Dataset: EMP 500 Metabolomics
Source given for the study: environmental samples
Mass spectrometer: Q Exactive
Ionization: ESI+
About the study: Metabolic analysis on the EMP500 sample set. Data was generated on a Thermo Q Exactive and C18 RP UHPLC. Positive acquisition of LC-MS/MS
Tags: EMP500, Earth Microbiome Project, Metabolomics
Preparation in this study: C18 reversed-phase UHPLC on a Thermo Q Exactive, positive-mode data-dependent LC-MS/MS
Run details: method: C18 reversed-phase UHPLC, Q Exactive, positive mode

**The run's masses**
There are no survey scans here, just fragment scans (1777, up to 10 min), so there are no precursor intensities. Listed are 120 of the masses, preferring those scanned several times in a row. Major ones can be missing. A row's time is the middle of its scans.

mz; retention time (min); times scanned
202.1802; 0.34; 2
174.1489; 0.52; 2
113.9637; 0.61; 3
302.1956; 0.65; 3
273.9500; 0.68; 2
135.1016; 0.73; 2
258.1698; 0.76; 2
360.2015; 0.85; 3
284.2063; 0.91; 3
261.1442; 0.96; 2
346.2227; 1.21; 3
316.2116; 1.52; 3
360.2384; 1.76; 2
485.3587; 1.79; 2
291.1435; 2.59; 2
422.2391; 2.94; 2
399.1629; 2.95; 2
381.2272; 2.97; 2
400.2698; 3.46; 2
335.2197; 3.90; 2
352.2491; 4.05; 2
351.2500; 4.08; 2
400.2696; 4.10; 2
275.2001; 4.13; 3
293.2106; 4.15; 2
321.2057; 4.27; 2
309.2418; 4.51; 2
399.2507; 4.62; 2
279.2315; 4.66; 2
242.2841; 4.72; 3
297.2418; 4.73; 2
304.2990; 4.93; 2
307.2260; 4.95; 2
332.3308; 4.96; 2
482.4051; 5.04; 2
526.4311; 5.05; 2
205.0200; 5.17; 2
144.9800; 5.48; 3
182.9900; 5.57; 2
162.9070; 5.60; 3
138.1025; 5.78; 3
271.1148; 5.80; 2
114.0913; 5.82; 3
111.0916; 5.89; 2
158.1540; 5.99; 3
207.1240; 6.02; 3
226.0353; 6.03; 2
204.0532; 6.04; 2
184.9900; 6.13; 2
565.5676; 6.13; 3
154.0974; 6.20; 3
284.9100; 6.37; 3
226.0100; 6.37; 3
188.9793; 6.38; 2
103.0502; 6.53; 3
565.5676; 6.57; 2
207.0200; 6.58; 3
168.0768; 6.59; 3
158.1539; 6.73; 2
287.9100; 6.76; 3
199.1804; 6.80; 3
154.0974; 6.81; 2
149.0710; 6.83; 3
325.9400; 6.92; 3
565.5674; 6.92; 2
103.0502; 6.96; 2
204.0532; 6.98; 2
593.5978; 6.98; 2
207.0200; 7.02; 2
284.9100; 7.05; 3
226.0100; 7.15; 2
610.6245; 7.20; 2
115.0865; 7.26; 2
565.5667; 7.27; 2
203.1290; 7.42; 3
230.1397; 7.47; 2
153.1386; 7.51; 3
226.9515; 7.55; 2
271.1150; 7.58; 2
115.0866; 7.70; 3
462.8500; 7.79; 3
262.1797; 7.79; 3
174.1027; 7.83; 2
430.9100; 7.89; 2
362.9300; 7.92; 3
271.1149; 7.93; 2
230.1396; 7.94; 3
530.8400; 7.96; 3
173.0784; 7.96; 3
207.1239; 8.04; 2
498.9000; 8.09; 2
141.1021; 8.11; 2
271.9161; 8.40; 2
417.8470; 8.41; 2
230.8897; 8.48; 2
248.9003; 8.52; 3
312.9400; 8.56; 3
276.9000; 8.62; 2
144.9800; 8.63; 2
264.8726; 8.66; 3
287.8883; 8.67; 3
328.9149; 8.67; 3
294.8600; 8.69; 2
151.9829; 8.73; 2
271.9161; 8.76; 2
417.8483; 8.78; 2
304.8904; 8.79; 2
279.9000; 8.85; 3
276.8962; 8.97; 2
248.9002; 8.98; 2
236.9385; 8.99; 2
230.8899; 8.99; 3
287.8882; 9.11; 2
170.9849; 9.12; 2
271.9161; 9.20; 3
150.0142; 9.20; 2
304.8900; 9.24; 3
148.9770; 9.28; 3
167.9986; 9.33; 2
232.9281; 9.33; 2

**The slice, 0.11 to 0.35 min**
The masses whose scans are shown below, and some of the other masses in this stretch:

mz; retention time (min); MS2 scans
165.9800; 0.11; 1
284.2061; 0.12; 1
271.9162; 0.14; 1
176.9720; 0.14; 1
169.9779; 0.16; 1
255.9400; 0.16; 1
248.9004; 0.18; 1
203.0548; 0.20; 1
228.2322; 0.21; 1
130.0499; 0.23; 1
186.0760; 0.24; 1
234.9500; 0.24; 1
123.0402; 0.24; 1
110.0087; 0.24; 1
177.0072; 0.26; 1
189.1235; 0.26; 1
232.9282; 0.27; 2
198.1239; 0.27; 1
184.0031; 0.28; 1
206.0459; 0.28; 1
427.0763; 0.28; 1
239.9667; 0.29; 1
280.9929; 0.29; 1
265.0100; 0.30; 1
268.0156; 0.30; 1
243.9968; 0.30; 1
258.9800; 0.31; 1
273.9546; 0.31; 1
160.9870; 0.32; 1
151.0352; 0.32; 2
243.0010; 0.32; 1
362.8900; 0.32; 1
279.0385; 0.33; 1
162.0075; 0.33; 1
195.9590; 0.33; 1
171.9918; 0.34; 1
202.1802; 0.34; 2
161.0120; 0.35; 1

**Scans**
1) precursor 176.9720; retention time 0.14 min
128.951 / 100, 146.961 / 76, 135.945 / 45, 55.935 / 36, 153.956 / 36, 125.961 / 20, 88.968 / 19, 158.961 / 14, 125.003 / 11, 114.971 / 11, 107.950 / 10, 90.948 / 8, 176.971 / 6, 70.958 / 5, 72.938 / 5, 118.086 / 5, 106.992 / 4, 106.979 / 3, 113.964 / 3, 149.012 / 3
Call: Likely inorganic or metal-containing ion.

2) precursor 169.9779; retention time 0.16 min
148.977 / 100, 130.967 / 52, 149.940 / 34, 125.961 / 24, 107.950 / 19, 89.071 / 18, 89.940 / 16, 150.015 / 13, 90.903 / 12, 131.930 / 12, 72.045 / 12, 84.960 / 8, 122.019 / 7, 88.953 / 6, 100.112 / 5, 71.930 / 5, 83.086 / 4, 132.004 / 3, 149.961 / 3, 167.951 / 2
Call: Likely inorganic or metal-containing ion.

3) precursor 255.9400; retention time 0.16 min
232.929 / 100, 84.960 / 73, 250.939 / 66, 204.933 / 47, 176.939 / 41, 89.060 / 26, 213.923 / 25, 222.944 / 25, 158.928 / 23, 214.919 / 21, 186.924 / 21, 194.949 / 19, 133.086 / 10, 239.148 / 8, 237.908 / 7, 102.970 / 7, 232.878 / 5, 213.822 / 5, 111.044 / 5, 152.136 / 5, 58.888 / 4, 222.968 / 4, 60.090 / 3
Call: Likely inorganic or metal-containing ion.

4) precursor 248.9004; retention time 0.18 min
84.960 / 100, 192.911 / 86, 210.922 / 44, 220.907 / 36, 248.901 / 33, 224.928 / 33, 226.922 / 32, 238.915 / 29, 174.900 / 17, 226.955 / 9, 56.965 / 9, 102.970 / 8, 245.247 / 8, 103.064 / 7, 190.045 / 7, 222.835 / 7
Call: Likely inorganic or metal-containing ion.

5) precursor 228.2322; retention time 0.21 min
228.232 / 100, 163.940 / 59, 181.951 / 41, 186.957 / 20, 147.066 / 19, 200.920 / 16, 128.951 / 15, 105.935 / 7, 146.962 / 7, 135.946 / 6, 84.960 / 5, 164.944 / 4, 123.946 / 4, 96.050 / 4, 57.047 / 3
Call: Likely inorganic or metal-containing ion.

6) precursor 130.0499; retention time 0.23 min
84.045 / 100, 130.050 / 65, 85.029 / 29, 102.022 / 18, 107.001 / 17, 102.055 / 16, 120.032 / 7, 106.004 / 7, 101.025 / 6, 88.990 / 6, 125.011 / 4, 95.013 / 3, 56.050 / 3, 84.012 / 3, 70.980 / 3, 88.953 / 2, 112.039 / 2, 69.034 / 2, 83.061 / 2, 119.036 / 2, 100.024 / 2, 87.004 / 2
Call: The ion is C5H8NO3+.
Ranked candidates:
  glutamic acid, NC(CCC(=O)O)C(=O)O as [M+H-H2O]+ (10%)
  4-Oxoproline, O=C1CNC(C(=O)O)C1 as [M+H]+ (7%)
  2-amino-5-oxopent-3-enoic acid, NC(C=CC=O)C(=O)O as [M+H]+ (5%)
  Pyroglutamic acid, O=C1CCC(C(=O)O)N1 as [M+H]+ (5%)
  something else (73%)
Annotated peaks:
  84.045 C4H6NO+ loss of CH2O2
  85.029 C4H5O2+ loss of CH3NO
  102.055 C4H8NO2+ loss of CO
  130.050 C5H8NO3+ precursor

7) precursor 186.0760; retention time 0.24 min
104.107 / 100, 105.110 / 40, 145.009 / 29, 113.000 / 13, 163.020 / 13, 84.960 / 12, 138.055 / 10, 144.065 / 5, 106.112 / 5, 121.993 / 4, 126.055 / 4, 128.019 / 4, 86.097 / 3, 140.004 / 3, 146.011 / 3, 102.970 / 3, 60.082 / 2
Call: The ion is C8H12NO4+. This scan alone may not settle the call. Some main peaks are unassigned, so the spectrum may be mixed.

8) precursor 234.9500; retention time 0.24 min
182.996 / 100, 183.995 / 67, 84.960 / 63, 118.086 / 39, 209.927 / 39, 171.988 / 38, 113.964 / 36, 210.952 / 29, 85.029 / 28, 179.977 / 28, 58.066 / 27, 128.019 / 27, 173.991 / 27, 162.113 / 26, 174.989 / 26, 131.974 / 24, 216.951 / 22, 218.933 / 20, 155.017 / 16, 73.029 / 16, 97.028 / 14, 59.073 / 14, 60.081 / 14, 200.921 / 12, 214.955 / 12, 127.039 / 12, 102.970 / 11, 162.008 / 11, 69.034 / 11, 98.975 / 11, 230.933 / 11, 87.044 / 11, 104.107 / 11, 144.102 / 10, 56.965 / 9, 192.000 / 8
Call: Not annotated.

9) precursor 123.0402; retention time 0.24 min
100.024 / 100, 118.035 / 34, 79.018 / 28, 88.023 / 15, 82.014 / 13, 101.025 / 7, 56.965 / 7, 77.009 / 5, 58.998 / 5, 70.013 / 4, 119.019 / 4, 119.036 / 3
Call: Likely magnesium adduct ion: MgC4H7N2O+. This scan alone may not settle the call.

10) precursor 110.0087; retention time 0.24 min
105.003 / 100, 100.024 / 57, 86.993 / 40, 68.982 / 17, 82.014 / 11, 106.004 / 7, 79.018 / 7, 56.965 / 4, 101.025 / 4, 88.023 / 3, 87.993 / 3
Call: Likely magnesium adduct ion: MgC3H4NO2+.

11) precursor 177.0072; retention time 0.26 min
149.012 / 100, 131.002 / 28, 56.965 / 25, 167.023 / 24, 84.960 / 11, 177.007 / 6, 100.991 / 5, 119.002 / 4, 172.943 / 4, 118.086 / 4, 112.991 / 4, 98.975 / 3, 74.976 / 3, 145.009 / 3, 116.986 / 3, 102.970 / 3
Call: Likely calcium adduct ion: CaC4H9O5+.

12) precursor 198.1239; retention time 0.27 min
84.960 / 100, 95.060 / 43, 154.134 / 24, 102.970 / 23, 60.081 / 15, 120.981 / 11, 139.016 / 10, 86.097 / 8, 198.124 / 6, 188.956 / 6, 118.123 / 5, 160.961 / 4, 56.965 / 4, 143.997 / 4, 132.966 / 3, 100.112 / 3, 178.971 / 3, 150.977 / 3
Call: The ion is C9H16N3O2+. This scan alone may not settle the call. Some main peaks are unassigned, so the spectrum may be mixed.

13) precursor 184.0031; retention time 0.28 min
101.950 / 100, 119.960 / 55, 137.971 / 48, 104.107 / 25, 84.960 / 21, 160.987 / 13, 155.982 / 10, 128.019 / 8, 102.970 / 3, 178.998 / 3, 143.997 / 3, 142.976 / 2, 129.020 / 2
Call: Likely inorganic or metal-containing ion.

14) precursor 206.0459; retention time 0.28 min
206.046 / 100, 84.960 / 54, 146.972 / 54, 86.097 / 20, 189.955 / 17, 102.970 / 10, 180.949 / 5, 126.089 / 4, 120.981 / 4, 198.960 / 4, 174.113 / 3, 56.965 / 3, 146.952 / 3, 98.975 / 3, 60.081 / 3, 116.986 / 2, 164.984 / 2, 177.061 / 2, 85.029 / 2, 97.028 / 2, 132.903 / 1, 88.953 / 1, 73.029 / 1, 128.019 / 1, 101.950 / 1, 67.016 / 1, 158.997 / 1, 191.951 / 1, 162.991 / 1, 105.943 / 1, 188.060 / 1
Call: Ion C5H13NNaO4S+, likely [M+Na]+ of C5H13NO4S; structure open. Class: Organic sulfuric acids and derivatives.
Ranked candidates for C5H13NO4S [M+Na]+:
  choline sulfate, C[N+](C)(C)CCOS(=O)(=O)[O-] (47%)
  something else (53%)
Annotated peaks:
  60.081 C3H10N+
  86.097 C5H12N+
  98.975 H3O4S+
  126.089 C5H13NNaO+ loss of SO3
  146.972 C2H4NaO4S+ loss of C3H9N
  206.046 C5H13NNaO4S+ precursor

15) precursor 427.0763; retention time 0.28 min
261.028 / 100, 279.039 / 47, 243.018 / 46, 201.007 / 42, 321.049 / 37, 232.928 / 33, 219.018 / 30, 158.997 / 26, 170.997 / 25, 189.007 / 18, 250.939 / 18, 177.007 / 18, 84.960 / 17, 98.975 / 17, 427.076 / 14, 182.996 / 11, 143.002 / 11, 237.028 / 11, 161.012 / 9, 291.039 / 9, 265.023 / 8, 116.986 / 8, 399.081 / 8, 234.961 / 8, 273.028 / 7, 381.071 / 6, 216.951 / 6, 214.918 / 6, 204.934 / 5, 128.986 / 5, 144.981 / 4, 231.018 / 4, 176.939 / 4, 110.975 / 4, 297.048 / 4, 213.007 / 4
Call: Likely metal adduct ion.

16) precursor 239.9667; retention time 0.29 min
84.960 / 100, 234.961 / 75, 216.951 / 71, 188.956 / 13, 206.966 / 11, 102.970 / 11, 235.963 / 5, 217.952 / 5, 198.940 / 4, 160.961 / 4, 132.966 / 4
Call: Likely inorganic or metal-containing ion.

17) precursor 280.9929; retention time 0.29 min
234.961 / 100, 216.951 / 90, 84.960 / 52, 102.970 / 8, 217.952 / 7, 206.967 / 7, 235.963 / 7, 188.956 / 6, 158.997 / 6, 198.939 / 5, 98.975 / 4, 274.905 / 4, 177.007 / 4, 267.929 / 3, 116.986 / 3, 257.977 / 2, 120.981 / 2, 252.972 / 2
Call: Likely inorganic or metal-containing ion.

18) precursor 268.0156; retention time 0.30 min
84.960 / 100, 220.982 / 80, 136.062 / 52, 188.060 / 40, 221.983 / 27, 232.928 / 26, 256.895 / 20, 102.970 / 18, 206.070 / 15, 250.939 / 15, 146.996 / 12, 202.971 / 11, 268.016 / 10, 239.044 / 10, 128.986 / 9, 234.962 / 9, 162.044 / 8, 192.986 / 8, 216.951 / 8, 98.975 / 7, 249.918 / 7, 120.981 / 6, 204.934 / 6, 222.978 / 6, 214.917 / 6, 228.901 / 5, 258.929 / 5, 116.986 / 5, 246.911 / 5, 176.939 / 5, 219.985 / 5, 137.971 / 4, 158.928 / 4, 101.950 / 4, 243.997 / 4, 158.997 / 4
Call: Likely inorganic or metal-containing ion.

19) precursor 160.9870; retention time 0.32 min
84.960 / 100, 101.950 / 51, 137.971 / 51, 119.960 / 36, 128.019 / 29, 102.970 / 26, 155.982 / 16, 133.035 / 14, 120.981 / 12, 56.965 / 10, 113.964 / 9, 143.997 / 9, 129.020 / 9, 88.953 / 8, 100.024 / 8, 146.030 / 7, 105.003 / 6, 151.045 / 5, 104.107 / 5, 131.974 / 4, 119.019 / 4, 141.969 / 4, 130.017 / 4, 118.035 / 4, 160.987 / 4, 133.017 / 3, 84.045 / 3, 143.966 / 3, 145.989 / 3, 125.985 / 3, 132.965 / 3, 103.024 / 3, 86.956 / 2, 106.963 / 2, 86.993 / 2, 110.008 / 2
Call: Likely inorganic or metal-containing ion.

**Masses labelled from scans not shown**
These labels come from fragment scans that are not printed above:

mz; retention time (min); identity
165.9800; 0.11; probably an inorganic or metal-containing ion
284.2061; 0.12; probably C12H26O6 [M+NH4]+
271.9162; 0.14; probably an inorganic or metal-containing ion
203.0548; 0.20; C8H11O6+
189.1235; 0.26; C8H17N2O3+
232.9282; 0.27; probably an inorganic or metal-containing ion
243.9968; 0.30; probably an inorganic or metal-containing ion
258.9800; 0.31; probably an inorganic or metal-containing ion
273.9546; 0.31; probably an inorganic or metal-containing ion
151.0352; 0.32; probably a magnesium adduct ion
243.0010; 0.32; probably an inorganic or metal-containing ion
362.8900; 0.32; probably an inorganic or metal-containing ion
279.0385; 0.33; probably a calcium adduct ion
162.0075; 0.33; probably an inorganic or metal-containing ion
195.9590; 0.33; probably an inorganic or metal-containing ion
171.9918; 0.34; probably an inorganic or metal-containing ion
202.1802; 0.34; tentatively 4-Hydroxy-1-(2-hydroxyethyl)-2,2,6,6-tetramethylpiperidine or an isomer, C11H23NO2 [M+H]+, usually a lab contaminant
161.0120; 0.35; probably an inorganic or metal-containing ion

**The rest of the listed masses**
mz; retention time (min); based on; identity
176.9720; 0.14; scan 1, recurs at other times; probably an inorganic or metal-containing ion (perhaps background, or a peak's tail)
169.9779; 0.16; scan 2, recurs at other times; probably an inorganic or metal-containing ion (perhaps background, or a peak's tail)
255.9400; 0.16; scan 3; probably an inorganic or metal-containing ion
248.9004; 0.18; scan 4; probably an inorganic or metal-containing ion
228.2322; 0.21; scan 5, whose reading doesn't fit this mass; unlabelled
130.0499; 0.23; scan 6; C5H8NO3+
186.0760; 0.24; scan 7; probably C8H12NO4+ (the spectrum may be mixed)
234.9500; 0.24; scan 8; unlabelled
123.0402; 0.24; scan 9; probably a magnesium adduct ion
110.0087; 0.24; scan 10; probably a magnesium adduct ion
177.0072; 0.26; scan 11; probably a calcium adduct ion
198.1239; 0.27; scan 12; probably C9H16N3O2+ (the spectrum may be mixed)
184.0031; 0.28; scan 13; probably an inorganic or metal-containing ion
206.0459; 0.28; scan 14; probably C5H13NO4S [M+Na]+
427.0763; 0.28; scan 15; probably a metal adduct ion
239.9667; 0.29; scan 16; probably an inorganic or metal-containing ion
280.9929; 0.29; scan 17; probably an inorganic or metal-containing ion
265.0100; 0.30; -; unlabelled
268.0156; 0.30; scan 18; probably an inorganic or metal-containing ion
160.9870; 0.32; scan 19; probably an inorganic or metal-containing ion